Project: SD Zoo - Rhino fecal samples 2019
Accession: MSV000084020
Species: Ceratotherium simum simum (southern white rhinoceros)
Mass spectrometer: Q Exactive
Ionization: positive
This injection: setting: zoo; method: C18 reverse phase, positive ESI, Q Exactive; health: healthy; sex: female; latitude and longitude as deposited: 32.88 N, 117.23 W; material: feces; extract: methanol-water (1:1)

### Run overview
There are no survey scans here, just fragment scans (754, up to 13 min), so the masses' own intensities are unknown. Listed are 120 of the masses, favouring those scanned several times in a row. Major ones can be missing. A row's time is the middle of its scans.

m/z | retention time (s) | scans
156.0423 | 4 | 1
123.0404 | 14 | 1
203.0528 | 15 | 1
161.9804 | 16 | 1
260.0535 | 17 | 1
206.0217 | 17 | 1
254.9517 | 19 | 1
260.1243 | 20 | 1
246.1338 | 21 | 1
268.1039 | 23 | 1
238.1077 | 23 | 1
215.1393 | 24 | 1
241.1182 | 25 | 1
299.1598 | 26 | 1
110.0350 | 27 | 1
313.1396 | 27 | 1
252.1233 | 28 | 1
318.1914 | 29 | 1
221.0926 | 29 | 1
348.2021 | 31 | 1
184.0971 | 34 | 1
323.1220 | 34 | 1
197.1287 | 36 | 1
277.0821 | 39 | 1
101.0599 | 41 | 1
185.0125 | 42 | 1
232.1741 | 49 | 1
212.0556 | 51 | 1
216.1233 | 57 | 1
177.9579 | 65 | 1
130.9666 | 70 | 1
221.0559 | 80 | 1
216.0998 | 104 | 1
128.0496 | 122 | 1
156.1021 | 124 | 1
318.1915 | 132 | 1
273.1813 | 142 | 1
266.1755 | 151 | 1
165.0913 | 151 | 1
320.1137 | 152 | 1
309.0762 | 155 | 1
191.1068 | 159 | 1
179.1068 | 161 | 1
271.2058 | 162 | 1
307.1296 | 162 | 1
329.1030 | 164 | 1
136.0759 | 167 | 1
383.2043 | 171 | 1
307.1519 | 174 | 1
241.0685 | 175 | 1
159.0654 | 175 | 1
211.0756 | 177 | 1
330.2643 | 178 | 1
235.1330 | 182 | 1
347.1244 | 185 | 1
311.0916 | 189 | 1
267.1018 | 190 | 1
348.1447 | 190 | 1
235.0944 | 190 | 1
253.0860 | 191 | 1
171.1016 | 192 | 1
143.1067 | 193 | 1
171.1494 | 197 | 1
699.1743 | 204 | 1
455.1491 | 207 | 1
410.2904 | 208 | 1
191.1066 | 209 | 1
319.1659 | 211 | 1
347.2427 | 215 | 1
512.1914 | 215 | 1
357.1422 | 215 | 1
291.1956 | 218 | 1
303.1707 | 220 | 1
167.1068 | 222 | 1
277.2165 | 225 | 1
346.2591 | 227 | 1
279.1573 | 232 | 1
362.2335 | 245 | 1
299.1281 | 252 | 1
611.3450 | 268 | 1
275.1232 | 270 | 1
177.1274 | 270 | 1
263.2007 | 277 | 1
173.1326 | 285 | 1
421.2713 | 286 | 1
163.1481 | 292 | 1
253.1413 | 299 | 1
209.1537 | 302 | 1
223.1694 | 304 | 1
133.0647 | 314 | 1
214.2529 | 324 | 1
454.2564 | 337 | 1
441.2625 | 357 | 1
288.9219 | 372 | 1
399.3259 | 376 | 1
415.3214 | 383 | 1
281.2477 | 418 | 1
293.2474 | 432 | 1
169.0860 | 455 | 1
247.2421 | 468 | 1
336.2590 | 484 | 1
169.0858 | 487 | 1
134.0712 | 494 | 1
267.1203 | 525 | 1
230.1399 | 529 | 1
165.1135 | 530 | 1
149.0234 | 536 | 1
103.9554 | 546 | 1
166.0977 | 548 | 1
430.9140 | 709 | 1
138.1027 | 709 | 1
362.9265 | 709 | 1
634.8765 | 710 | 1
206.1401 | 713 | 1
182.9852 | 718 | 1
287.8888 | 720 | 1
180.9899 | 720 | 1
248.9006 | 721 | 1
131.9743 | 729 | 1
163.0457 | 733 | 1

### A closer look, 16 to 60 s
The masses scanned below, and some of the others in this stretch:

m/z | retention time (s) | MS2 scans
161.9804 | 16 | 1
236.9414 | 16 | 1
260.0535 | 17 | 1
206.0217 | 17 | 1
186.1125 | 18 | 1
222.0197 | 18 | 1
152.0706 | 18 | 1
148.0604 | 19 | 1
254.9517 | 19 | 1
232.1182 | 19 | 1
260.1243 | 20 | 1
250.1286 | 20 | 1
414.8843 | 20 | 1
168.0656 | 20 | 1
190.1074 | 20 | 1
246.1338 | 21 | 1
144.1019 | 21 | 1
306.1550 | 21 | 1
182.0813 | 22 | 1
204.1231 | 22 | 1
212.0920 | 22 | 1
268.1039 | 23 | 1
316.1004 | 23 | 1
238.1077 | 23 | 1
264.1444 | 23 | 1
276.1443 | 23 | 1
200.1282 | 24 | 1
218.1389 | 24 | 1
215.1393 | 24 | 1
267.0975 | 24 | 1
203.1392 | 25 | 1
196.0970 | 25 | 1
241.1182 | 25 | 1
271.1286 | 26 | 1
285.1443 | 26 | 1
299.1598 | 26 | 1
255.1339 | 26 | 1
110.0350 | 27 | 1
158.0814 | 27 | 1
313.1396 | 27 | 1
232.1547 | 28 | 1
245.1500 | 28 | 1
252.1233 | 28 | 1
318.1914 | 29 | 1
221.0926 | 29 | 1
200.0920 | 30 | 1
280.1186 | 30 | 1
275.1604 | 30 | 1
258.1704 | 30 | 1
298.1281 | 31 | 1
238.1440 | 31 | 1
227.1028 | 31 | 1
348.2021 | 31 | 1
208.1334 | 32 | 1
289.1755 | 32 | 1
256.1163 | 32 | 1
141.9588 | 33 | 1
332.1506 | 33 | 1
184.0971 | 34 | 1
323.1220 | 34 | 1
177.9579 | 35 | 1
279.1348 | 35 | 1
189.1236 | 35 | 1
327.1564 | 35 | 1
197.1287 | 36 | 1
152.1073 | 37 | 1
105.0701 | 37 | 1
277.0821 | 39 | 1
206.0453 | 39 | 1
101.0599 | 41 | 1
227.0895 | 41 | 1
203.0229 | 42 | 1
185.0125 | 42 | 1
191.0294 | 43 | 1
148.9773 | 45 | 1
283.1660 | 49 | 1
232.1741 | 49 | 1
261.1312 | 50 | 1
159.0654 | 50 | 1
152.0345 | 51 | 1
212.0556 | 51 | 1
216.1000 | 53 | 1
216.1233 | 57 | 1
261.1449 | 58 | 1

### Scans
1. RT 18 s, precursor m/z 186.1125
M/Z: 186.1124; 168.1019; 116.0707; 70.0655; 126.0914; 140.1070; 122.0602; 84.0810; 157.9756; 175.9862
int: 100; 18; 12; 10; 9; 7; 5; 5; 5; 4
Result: Composition C9H16NO3+; not identified further. Confidence 1.00.
Assigned peaks:
- 186.1124 = C9H16NO3+ precursor
- 168.1019 = C9H14NO2+ loss of H2O
- 140.1070 = C8H14NO+ loss of CH2O2
- 126.0914 = C7H12NO+ loss of C2H4O2
- 122.0602 = C7H8NO+
- 116.0707 = C5H10NO2+ loss of C4H6O
- 84.0810 = C5H10N+
- 70.0655 = C4H8N+

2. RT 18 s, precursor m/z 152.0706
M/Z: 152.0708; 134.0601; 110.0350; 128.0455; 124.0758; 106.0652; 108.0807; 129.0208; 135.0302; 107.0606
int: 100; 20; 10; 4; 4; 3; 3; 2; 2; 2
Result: Composition C8H10NO2+; not identified further. Confidence 1.00.
Assigned peaks:
- 152.0708 = C8H10NO2+ precursor
- 134.0601 = C8H8NO+ loss of H2O
- 124.0758 = C7H10NO+ loss of CO
- 108.0807 = C7H10N+ loss of CO2
- 106.0652 = C7H8N+ loss of CH2O2

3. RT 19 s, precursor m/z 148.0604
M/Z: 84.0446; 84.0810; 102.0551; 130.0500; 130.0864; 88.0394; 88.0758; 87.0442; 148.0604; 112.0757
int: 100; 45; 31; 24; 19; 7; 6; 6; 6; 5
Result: Tentative: glutamic acid (C5H9NO4, [M+H]+), C(=O)(O)C(N)CCC(=O)O, or a close isomer. (Organic acids and derivatives > Carboxylic acids and derivatives).
Assigned peaks:
- 148.0604 = C5H10NO4+ precursor
- 130.0500 = C5H8NO3+ loss of H2O
- 102.0551 = C4H8NO2+ loss of CH2O2
- 84.0446 = C4H6NO+ loss of CH2O2 + H2O

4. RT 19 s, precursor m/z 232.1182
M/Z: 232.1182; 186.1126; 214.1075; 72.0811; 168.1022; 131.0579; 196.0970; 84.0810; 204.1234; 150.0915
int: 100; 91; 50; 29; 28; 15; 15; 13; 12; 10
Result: Composition C10H18NO5+; not identified further. Confidence 0.99. Class: Carboxylic acids and derivatives.
Assigned peaks:
- 232.1182 = C10H18NO5+ precursor
- 214.1075 = C10H16NO4+ loss of H2O
- 204.1234 = C9H18NO4+ loss of CO
- 196.0970 = C10H14NO3+ loss of 2 H2O
- 186.1126 = C9H16NO3+ loss of CH2O2
- 168.1022 = C9H14NO2+ loss of CH2O2 + H2O
- 150.0915 = C9H12NO+
- 84.0810 = C5H10N+
- 72.0811 = C4H10N+

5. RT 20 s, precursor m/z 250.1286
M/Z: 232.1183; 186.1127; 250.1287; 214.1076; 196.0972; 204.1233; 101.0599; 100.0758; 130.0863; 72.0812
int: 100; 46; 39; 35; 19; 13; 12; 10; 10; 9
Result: Ion C10H20NO6+, likely [M+H]+ of C10H19NO6; structure open. Confidence 0.93.
Possible structures for C10H19NO6 [M+H]+ (probability):
- CC(C)C(NCC1(O)OCC(O)C1O)C(=O)O (in silico) 0.12
- CC(C)C(NCC(=O)C(O)C(O)CO)C(=O)O 0.08
- none of these 0.80
Assigned peaks:
- 250.1287 = C10H20NO6+ precursor
- 232.1183 = C10H18NO5+ loss of H2O
- 214.1076 = C10H16NO4+ loss of 2 H2O
- 204.1233 = C9H18NO4+ loss of CH2O2
- 196.0972 = C10H14NO3+ loss of 3 H2O
- 186.1127 = C9H16NO3+ loss of CH2O2 + H2O
- 130.0863 = C6H12NO2+
- 101.0599 = C5H9O2+
- 100.0758 = C5H10NO+
- 72.0812 = C4H10N+

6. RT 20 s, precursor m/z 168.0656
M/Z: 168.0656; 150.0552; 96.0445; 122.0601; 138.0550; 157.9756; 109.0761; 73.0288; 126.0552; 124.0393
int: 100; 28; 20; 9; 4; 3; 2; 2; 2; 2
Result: Composition C8H10NO3+; not identified further. Confidence 0.98.
Assigned peaks:
- 168.0656 = C8H10NO3+ precursor
- 150.0552 = C8H8NO2+ loss of H2O
- 138.0550 = C7H8NO2+ loss of CH2O
- 126.0552 = C6H8NO2+ loss of C2H2O
- 124.0393 = C6H6NO2+ loss of C2H4O
- 122.0601 = C7H8NO+ loss of CH2O2
- 96.0445 = C5H6NO+ loss of C3H4O2
- 73.0288 = C3H5O2+ loss of C5H5NO

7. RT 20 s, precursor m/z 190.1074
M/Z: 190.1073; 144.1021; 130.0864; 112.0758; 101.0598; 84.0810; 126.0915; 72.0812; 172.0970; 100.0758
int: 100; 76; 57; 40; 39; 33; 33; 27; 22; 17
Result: Composition C8H16NO4+; not identified further. Confidence 1.00. Class: Carboxylic acids and derivatives.
Assigned peaks:
- 190.1073 = C8H16NO4+ precursor
- 172.0970 = C8H14NO3+ loss of H2O
- 144.1021 = C7H14NO2+ loss of CH2O2
- 130.0864 = C6H12NO2+ loss of C2H4O2
- 126.0915 = C7H12NO+ loss of CH2O2 + H2O
- 112.0758 = C6H10NO+ loss of C2H6O3
- 101.0598 = C5H9O2+ loss of C3H7NO2
- 100.0758 = C5H10NO+ loss of C3H6O3
- 84.0810 = C5H10N+
- 72.0812 = C4H10N+

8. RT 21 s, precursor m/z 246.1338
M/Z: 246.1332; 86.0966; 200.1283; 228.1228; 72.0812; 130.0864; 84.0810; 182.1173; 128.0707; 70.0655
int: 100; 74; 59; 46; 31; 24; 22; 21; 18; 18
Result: Composition C11H20NO5+; not identified further. Confidence 1.00. Class: Carboxylic acids and derivatives.
Assigned peaks:
- 246.1332 = C11H20NO5+ precursor
- 228.1228 = C11H18NO4+ loss of H2O
- 200.1283 = C10H18NO3+ loss of CH2O2
- 182.1173 = C10H16NO2+ loss of CH2O2 + H2O
- 130.0864 = C6H12NO2+
- 128.0707 = C6H10NO2+
- 86.0966 = C5H12N+
- 84.0810 = C5H10N+
- 72.0812 = C4H10N+
- 70.0655 = C4H8N+

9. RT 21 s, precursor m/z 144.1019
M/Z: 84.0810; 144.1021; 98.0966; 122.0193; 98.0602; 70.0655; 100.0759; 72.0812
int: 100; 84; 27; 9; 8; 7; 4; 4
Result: Composition C7H14NO2+; not identified further. Confidence 1.00.
Assigned peaks:
- 144.1021 = C7H14NO2+ precursor
- 98.0966 = C6H12N+ loss of CH2O2
- 98.0602 = C5H8NO+ loss of C2H6O
- 84.0810 = C5H10N+ loss of C2H4O2
- 70.0655 = C4H8N+ loss of C3H6O2

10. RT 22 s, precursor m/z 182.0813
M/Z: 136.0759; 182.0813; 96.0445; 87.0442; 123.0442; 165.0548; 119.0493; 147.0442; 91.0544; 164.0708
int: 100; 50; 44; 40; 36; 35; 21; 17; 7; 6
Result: C9H11NO3, [M+H]+: Tyrosine or an isomer (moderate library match). NC(Cc1ccc(O)cc1)C(=O)O. Class: Organic acids and derivatives > Carboxylic acids and derivatives.
Assigned peaks:
- 182.0813 = C9H12NO3+ precursor
- 165.0548 = C9H9O3+ loss of NH3
- 147.0442 = C9H7O2+ loss of H2O + NH3
- 136.0759 = C8H10NO+ loss of CH2O2
- 123.0442 = C7H7O2+ loss of C2H5NO
- 119.0493 = C8H7O+ loss of CH5NO2
- 91.0544 = C7H7+ loss of C2H5NO3

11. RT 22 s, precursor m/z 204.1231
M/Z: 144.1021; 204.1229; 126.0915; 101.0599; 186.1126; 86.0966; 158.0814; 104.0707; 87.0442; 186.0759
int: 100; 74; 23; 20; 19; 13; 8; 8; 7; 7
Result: Composition C9H18NO4+; not identified further. Confidence 1.00.
Assigned peaks:
- 204.1229 = C9H18NO4+ precursor
- 186.1126 = C9H16NO3+ loss of H2O
- 158.0814 = C7H12NO3+ loss of C2H6O
- 144.1021 = C7H14NO2+ loss of C2H4O2
- 126.0915 = C7H12NO+ loss of C2H6O3
- 104.0707 = C4H10NO2+
- 101.0599 = C5H9O2+
- 87.0442 = C4H7O2+
- 86.0966 = C5H12N+

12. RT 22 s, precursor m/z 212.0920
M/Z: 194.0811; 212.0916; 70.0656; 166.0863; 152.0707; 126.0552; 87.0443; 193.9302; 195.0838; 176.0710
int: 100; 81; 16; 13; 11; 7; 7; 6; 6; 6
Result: Ion C10H14NO4+, likely [M+H]+ of C10H13NO4; structure open. Confidence 0.90.
Possible structures for C10H13NO4 [M+H]+ (probability):
- 4-[2-formyl-5-(hydroxymethyl)pyrrol-1-yl]butanoic acid, O=Cc1ccc(CO)n1CCCC(=O)O 0.31
- none of these 0.69
Assigned peaks:
- 212.0916 = C10H14NO4+ precursor
- 194.0811 = C10H12NO3+ loss of H2O
- 176.0710 = C10H10NO2+ loss of 2 H2O
- 166.0863 = C9H12NO2+ loss of CH2O2
- 152.0707 = C8H10NO2+ loss of C2H4O2
- 126.0552 = C6H8NO2+ loss of C4H6O2
- 87.0443 = C4H7O2+
- 70.0656 = C4H8N+

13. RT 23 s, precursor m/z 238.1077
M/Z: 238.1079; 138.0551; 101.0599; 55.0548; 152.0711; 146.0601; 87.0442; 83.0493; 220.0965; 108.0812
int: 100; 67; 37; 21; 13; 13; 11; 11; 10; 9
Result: Composition C12H16NO4+; not identified further. Confidence 1.00.
Assigned peaks:
- 238.1079 = C12H16NO4+ precursor
- 220.0965 = C12H14NO3+ loss of H2O
- 152.0711 = C8H10NO2+ loss of C4H6O2
- 146.0601 = C9H8NO+ loss of C3H8O3
- 138.0551 = C7H8NO2+
- 108.0812 = C7H10N+
- 101.0599 = C5H9O2+
- 87.0442 = C4H7O2+
- 83.0493 = C5H7O+
- 55.0548 = C4H7+

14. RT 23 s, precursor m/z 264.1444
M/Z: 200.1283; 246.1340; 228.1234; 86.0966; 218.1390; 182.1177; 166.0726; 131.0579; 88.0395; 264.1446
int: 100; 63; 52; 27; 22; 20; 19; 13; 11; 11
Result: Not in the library, but it fragments like a known compound (CC(C)CC(NC(C=O)C(O)C(O)C(O)CO)C(=O)O) offset by -30.0106 = -CH2O. That gives C11H21NO6 ([M+H]+). The formula is firmer than the structure.
Assigned peaks:
- 264.1446 = C11H22NO6+ precursor
- 246.1340 = C11H20NO5+ loss of H2O
- 228.1234 = C11H18NO4+ loss of 2 H2O
- 218.1390 = C10H20NO4+ loss of CH2O2
- 200.1283 = C10H18NO3+ loss of CH2O2 + H2O
- 182.1177 = C10H16NO2+
- 88.0395 = C3H6NO2+
- 86.0966 = C5H12N+

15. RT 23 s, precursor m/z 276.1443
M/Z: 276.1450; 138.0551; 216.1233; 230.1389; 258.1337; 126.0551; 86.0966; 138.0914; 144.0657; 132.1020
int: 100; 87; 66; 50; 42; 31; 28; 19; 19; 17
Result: Composition C12H22NO6+; not identified further. Confidence 1.00. Class: Carboxylic acids and derivatives.
Possible structures for C12H23NO7 [M+H-H2O]+ (probability):
- CC(C)CC(NC(C=O)C(O)C(O)C(O)CO)C(=O)O 0.25
- CC(C)CC(NCC(=O)C(O)C(O)C(O)CO)C(=O)O 0.06
- none of these 0.69
Assigned peaks:
- 276.1450 = C12H22NO6+ precursor
- 258.1337 = C12H20NO5+ loss of H2O
- 230.1389 = C11H20NO4+ loss of CH2O2
- 216.1233 = C10H18NO4+ loss of C2H4O2
- 144.0657 = C6H10NO3+
- 138.0914 = C8H12NO+
- 138.0551 = C7H8NO2+
- 132.1020 = C6H14NO2+
- 126.0551 = C6H8NO2+
- 86.0966 = C5H12N+

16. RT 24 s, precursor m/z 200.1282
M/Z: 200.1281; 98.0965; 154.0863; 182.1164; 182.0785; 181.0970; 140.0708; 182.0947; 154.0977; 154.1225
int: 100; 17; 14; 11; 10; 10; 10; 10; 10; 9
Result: Composition C10H18NO3+; not identified further. Confidence 0.99.
Assigned peaks:
- 200.1281 = C10H18NO3+ precursor
- 182.0947 = C10H14O3+•
- 154.1225 = C9H16NO+ loss of CH2O2
- 154.0863 = C8H12NO2+ loss of C2H6O
- 140.0708 = C7H10NO2+ loss of C3H8O
- 98.0965 = C6H12N+

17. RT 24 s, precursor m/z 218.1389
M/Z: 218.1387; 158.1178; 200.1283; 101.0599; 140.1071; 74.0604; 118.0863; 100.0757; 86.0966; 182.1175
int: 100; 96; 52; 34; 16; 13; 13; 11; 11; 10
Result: Composition C10H20NO4+; not identified further. Confidence 1.00.
Assigned peaks:
- 218.1387 = C10H20NO4+ precursor
- 200.1283 = C10H18NO3+ loss of H2O
- 182.1175 = C10H16NO2+ loss of 2 H2O
- 158.1178 = C8H16NO2+ loss of C2H4O2
- 140.1071 = C8H14NO+ loss of C2H6O3
- 118.0863 = C5H12NO2+
- 101.0599 = C5H9O2+
- 100.0757 = C5H10NO+
- 86.0966 = C5H12N+
- 74.0604 = C3H8NO+

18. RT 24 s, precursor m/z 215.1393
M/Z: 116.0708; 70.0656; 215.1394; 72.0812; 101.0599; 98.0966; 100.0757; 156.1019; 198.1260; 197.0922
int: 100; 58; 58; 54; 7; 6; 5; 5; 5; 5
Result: [M+H]+ of C10H18N2O3. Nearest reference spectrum Valylproline, C1(C(=O)O)CCCN1C(=O)C(N)C(C)C; the fit is partial, so an isomer is as likely. Belongs to Organic acids and derivatives / Carboxylic acids and derivatives.
Assigned peaks:
- 215.1394 = C10H19N2O3+ precursor
- 116.0708 = C5H10NO2+ loss of C5H9NO
- 72.0812 = C4H10N+
- 70.0656 = C4H8N+

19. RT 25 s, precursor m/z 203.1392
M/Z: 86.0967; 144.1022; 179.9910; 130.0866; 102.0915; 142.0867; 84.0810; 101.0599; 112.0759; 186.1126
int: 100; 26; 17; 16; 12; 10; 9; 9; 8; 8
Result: Composition C9H19N2O3+; not identified further. Confidence 0.99.
Assigned peaks:
- 186.1126 = C9H16NO3+ loss of NH3
- 144.1022 = C7H14NO2+ loss of C2H5NO
- 142.0867 = C7H12NO2+ loss of C2H7NO
- 130.0866 = C6H12NO2+ loss of C3H7NO
- 112.0759 = C6H10NO+ loss of C3H9NO2
- 102.0915 = C5H12NO+
- 101.0599 = C5H9O2+
- 86.0967 = C5H12N+
- 84.0810 = C5H10N+

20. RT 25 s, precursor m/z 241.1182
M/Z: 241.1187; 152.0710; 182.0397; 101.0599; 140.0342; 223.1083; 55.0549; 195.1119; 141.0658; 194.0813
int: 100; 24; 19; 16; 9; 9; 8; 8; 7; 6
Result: Composition C11H17N2O4+; not identified further. Confidence 0.91.
Assigned peaks:
- 241.1187 = C11H17N2O4+ precursor
- 223.1083 = C11H15N2O3+ loss of H2O
- 194.0813 = C10H12NO3+ loss of CH5NO
- 152.0710 = C8H10NO2+ loss of C3H7NO2
- 141.0658 = C6H9N2O2+
- 140.0342 = C6H6NO3+
- 101.0599 = C5H9O2+
- 55.0549 = C4H7+

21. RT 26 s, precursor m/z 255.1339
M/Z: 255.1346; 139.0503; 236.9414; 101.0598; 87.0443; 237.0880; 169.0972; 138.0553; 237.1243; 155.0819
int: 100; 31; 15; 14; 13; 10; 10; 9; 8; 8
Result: Composition C12H19N2O4+; not identified further. Confidence 0.92.
Assigned peaks:
- 255.1346 = C12H19N2O4+ precursor
- 237.1243 = C12H17N2O3+ loss of H2O
- 169.0972 = C8H13N2O2+ loss of C4H6O2
- 155.0819 = C7H11N2O2+
- 139.0503 = C6H7N2O2+
- 138.0553 = C7H8NO2+
- 101.0598 = C5H9O2+
- 87.0443 = C4H7O2+

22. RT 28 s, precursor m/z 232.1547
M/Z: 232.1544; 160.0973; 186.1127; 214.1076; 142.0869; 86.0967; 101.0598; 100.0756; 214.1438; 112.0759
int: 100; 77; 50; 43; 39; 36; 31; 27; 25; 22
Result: Composition C11H22NO4+; not identified further. Confidence 0.99.
Assigned peaks:
- 232.1544 = C11H22NO4+ precursor
- 214.1438 = C11H20NO3+ loss of H2O
- 186.1127 = C9H16NO3+ loss of C2H6O
- 160.0973 = C7H14NO3+ loss of C4H8O
- 142.0869 = C7H12NO2+ loss of C4H10O2
- 112.0759 = C6H10NO+
- 101.0598 = C5H9O2+
- 100.0756 = C5H10NO+
- 86.0967 = C5H12N+

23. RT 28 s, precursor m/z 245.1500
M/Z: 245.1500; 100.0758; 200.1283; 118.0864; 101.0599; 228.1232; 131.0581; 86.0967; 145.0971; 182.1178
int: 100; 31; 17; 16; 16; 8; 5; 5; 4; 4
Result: Composition C11H21N2O4+; not identified further. Confidence 1.00. Class: Carboxylic acids and derivatives.
Assigned peaks:
- 245.1500 = C11H21N2O4+ precursor
- 228.1232 = C11H18NO4+ loss of NH3
- 200.1283 = C10H18NO3+ loss of CH3NO
- 182.1178 = C10H16NO2+ loss of CH5NO2
- 145.0971 = C6H13N2O2+
- 118.0864 = C5H12NO2+
- 101.0599 = C5H9O2+
- 100.0758 = C5H10NO+
- 86.0967 = C5H12N+

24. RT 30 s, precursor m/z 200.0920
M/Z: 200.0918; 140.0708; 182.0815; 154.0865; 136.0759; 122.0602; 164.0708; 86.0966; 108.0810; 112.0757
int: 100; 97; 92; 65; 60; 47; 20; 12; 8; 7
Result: Composition C9H14NO4+; not identified further. Confidence 1.00.
Assigned peaks:
- 200.0918 = C9H14NO4+ precursor
- 182.0815 = C9H12NO3+ loss of H2O
- 164.0708 = C9H10NO2+ loss of 2 H2O
- 154.0865 = C8H12NO2+ loss of CH2O2
- 140.0708 = C7H10NO2+ loss of C2H4O2
- 136.0759 = C8H10NO+ loss of CH2O2 + H2O
- 122.0602 = C7H8NO+ loss of C2H6O3
- 112.0757 = C6H10NO+ loss of C3H4O3
- 108.0810 = C7H10N+ loss of C2H4O4
- 86.0966 = C5H12N+

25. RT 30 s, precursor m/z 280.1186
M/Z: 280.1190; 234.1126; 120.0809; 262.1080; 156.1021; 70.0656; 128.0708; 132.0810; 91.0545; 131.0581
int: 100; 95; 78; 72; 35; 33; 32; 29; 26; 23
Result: Composition C14H18NO5+; not identified further. Confidence 0.99. Class: Carboxylic acids and derivatives.
Assigned peaks:
- 280.1190 = C14H18NO5+ precursor
- 262.1080 = C14H16NO4+ loss of H2O
- 234.1126 = C13H16NO3+ loss of CH2O2
- 156.1021 = C8H14NO2+
- 132.0810 = C9H10N+
- 128.0708 = C6H10NO2+
- 120.0809 = C8H10N+
- 91.0545 = C7H7+
- 70.0656 = C4H8N+

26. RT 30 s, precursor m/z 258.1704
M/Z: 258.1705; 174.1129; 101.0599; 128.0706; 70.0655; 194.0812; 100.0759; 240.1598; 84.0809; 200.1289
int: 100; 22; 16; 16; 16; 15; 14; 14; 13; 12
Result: Composition C13H24NO4+; not identified further. Confidence 0.93.
Assigned peaks:
- 258.1705 = C13H24NO4+ precursor
- 240.1598 = C13H22NO3+ loss of H2O
- 200.1289 = C10H18NO3+ loss of C3H6O
- 174.1129 = C8H16NO3+ loss of C5H8O
- 128.0706 = C6H10NO2+
- 101.0599 = C5H9O2+
- 100.0759 = C5H10NO+
- 84.0809 = C5H10N+
- 70.0655 = C4H8N+

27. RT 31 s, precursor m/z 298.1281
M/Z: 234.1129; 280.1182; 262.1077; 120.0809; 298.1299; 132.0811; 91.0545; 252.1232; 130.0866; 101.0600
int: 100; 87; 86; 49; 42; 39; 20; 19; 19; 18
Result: Ion C14H20NO6+, likely [M+H]+ of C14H19NO6; structure open. Confidence 0.95. Class: Carboxylic acids and derivatives.
Possible structures for C14H19NO6 [M+H]+ (probability):
- O=C(O)C(Cc1ccccc1)NCC1(O)OCC(O)C1O 0.24
- O=C(O)C(Cc1ccccc1)NCC(=O)C(O)C(O)CO 0.19
- none of these 0.57
Assigned peaks:
- 298.1299 = C14H20NO6+ precursor
- 280.1182 = C14H18NO5+ loss of H2O
- 262.1077 = C14H16NO4+ loss of 2 H2O
- 252.1232 = C13H18NO4+ loss of CH2O2
- 234.1129 = C13H16NO3+ loss of CH2O2 + H2O
- 132.0811 = C9H10N+
- 130.0866 = C6H12NO2+
- 120.0809 = C8H10N+
- 101.0600 = C5H9O2+
- 91.0545 = C7H7+

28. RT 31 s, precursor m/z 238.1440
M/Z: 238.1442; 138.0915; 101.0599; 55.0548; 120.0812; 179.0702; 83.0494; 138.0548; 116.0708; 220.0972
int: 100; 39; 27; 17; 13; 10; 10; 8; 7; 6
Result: Composition C13H20NO3+; not identified further. Confidence 0.98.
Possible structures for C13H19NO3 [M+H]+ (probability):
- 7-Angelylretronecine, CC=C(C)C(=O)OC1CCN2CC=C(CO)C12 0.07
- CC=C(C)C(=O)OCC1=CCC2CCC(O)N12 0.04
- none of these 0.89
Assigned peaks:
- 238.1442 = C13H20NO3+ precursor
- 179.0702 = C10H11O3+ loss of C3H9N
- 138.0915 = C8H12NO+
- 138.0548 = C7H8NO2+
- 120.0812 = C8H10N+
- 116.0708 = C5H10NO2+
- 101.0599 = C5H9O2+
- 83.0494 = C5H7O+
- 55.0548 = C4H7+

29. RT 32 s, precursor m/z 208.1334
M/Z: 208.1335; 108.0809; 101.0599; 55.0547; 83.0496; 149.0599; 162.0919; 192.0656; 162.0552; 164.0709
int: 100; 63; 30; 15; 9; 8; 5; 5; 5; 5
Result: Composition C12H18NO2+; not identified further. Confidence 1.00.
Assigned peaks:
- 208.1335 = C12H18NO2+ precursor
- 164.0709 = C9H10NO2+ loss of C3H8
- 162.0919 = C10H12NO+ loss of C2H6O
- 149.0599 = C9H9O2+ loss of C3H9N
- 108.0809 = C7H10N+
- 101.0599 = C5H9O2+
- 83.0496 = C5H7O+
- 55.0547 = C4H7+

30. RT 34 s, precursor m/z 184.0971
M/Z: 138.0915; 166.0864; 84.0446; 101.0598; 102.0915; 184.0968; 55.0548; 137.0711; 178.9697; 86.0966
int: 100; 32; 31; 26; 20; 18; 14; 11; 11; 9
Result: Composition C9H14NO3+; not identified further. Confidence 1.00.
Assigned peaks:
- 184.0968 = C9H14NO3+ precursor
- 166.0864 = C9H12NO2+ loss of H2O
- 138.0915 = C8H12NO+ loss of CH2O2
- 102.0915 = C5H12NO+ loss of C4H2O2
- 101.0598 = C5H9O2+ loss of C4H5NO
- 86.0966 = C5H12N+ loss of C4H2O3
- 84.0446 = C4H6NO+
- 55.0548 = C4H7+

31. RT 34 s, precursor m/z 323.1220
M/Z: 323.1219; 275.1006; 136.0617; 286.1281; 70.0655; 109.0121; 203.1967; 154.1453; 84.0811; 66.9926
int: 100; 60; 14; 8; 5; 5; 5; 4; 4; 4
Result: Ion formula probably C13H20N2NaO6+. This ion alone may not settle the call. Confidence 0.60.
Assigned peaks:
- 323.1219 = C13H20N2NaO6+ precursor
- 286.1281 = C13H20NO6+ loss of NNa
- 275.1006 = C12H16N2NaO4+ loss of CH4O2
- 84.0811 = C5H10N+
- 70.0655 = C4H8N+

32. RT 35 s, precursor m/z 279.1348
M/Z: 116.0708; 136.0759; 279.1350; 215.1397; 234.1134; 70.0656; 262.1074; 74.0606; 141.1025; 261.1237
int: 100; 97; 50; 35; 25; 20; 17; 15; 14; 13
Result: C14H18N2O4, [M+H]+: tyrosyl-proline or an isomer (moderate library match). NC(Cc1ccc(O)cc1)C(=O)N1CCCC1C(=O)O. Compound class: Carboxylic acids and derivatives.
Assigned peaks:
- 279.1350 = C14H19N2O4+ precursor
- 262.1074 = C14H16NO4+ loss of NH3
- 234.1134 = C13H16NO3+ loss of CH3NO
- 136.0759 = C8H10NO+
- 116.0708 = C5H10NO2+
- 70.0656 = C4H8N+

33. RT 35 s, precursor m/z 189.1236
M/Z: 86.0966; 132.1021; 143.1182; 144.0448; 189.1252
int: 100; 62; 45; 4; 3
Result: Ion C8H17N2O3+, likely [M+H]+ of C8H16N2O3; structure open. Confidence 0.97. Class: Carboxylic acids and derivatives.
Possible structures for C8H16N2O3 [M+H]+ (probability):
- Gly-Ile, CCC(C)C(NC(=O)CN)C(=O)O 0.15
- Gly-Leu, CC(C)CC(NC(=O)CN)C(=O)O 0.12
- none of these 0.73
Assigned peaks:
- 189.1252 = C8H17N2O3+ precursor
- 143.1182 = C7H15N2O+ loss of CH2O2
- 132.1021 = C6H14NO2+ loss of C2H3NO
- 86.0966 = C5H12N+

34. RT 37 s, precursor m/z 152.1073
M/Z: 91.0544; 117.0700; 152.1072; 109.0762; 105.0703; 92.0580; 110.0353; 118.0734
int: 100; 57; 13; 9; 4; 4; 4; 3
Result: Composition C9H14NO+; not identified further. Confidence 1.00. Class: Benzene and substituted derivatives.
Assigned peaks:
- 152.1072 = C9H14NO+ precursor
- 117.0700 = C9H9+ loss of H2O + NH3
- 105.0703 = C8H9+ loss of CH5NO
- 91.0544 = C7H7+ loss of C2H7NO

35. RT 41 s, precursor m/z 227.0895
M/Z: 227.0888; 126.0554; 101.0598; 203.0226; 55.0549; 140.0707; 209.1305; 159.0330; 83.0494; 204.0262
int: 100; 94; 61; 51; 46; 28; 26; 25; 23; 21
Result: Low-mass fragments fit 101.0598 C5H9O2+, 83.0494 C5H7O+.

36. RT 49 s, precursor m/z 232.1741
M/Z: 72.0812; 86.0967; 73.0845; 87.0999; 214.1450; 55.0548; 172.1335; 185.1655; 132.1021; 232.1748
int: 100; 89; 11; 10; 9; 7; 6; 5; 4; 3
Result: [M+H]+ of C11H22N2O3; a weak lead is ValylIsoleucine, CCC(C)C(NC(=O)C(N)C(C)C)C(=O)O or something close to it. Confidence 0.51. Class: Carboxylic acids and derivatives. What was isolated is the M+1 isotope of that ion.

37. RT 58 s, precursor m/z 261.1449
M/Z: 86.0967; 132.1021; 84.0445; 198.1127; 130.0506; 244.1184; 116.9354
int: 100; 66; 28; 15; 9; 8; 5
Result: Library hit: gamma-Glutamylleucine; C11H20N2O5; [M+H]+; CC(C)CC(NC(=O)CCC(N)C(=O)O)C(=O)O. No standard was run, so an isomer is possible. Belongs to Organic acids and derivatives / Carboxylic acids and derivatives.
Assigned peaks:
- 244.1184 = C11H18NO5+ loss of NH3
- 198.1127 = C10H16NO3+ loss of CH5NO2
- 132.1021 = C6H14NO2+
- 130.0506 = C5H8NO3+
- 86.0967 = C5H12N+
- 84.0445 = C4H6NO+

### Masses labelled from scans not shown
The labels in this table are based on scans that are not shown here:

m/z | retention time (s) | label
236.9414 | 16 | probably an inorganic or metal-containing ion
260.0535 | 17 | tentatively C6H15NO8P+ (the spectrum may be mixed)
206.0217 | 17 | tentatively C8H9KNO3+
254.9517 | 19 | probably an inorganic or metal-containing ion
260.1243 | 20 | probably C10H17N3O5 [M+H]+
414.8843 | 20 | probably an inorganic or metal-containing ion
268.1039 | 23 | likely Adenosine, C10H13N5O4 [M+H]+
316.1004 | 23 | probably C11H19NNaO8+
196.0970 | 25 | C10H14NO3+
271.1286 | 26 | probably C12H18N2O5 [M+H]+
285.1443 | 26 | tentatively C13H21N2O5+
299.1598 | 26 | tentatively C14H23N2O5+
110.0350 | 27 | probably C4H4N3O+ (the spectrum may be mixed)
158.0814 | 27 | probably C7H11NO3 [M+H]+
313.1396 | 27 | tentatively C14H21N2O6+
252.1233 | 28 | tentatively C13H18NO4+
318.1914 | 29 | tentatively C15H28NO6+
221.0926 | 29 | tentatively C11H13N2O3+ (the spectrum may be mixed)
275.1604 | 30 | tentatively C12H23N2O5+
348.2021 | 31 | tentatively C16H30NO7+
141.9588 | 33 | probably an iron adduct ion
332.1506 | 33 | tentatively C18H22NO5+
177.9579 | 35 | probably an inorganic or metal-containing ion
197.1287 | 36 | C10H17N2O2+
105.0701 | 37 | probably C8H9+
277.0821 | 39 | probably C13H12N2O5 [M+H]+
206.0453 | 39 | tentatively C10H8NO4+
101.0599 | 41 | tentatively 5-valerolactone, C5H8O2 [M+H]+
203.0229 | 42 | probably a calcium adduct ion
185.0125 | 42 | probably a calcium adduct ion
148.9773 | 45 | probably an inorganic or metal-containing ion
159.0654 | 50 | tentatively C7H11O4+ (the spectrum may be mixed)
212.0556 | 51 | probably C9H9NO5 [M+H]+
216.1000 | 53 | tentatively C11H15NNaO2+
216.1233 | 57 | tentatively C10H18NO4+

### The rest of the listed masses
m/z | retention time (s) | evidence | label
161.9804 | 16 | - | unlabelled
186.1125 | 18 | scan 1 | C9H16NO3+
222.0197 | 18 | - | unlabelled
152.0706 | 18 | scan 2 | C8H10NO2+
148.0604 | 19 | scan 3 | tentatively glutamic acid or an isomer, C5H9NO4 [M+H]+
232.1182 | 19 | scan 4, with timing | probably [M+H-H2O]+ of the molecule that gives 250.1286 (C10H19NO6)
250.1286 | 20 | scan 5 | probably C10H19NO6 [M+H]+
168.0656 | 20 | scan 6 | C8H10NO3+
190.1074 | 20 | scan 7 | C8H16NO4+
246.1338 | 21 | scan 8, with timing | probably [M+H-H2O]+ of the molecule that gives 264.1444 (C11H21NO6)
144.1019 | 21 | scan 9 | C7H14NO2+
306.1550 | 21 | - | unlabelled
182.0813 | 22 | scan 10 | tentatively Tyrosine or an isomer, C9H11NO3 [M+H]+
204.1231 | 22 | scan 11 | C9H18NO4+
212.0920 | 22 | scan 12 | probably C10H13NO4 [M+H]+
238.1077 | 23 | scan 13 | C12H16NO4+
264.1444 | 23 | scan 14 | probably C11H21NO6 [M+H]+
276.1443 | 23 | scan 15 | C12H22NO6+
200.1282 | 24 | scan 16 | C10H18NO3+
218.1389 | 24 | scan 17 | C10H20NO4+
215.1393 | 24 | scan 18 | tentatively Valylproline or an isomer, C10H18N2O3 [M+H]+
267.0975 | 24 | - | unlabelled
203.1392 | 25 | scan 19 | C9H19N2O3+
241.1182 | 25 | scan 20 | C11H17N2O4+
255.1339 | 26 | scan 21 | C12H19N2O4+
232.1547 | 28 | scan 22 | C11H22NO4+
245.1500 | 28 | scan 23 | C11H21N2O4+
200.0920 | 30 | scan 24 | C9H14NO4+
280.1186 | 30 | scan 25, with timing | probably [M+H-H2O]+ of the molecule that gives 298.1281 (C14H19NO6)
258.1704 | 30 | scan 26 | C13H24NO4+
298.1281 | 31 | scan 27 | probably C14H19NO6 [M+H]+
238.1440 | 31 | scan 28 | C13H20NO3+
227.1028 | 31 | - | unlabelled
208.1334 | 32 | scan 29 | C12H18NO2+
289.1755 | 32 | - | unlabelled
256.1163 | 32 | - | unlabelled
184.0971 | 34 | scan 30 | C9H14NO3+
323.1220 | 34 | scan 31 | tentatively C13H20N2NaO6+
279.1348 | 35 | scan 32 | tentatively tyrosyl-proline or an isomer, C14H18N2O4 [M+H]+
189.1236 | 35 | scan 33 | probably C8H16N2O3 [M+H]+
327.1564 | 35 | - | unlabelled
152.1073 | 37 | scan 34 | C9H14NO+
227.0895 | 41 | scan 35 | unlabelled
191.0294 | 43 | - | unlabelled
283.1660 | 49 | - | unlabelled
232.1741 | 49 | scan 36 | perhaps an isotope peak of C11H23N2O3+
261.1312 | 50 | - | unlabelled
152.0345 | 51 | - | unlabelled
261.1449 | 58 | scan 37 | putatively gamma-Glutamylleucine or an isomer, C11H20N2O5 [M+H]+

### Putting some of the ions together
- At 20 s, 2 masses probably come from one molecule, C10H19NO6: 250.1286 [M+H]+ and 232.1182 [M+H-H2O]+.
- At 23 s, 2 masses probably come from one molecule, C11H21NO6: 264.1444 [M+H]+ and 246.1338 [M+H-H2O]+.
- At 31 s, 2 masses probably come from one molecule, C14H19NO6: 298.1281 [M+H]+ and 280.1186 [M+H-H2O]+.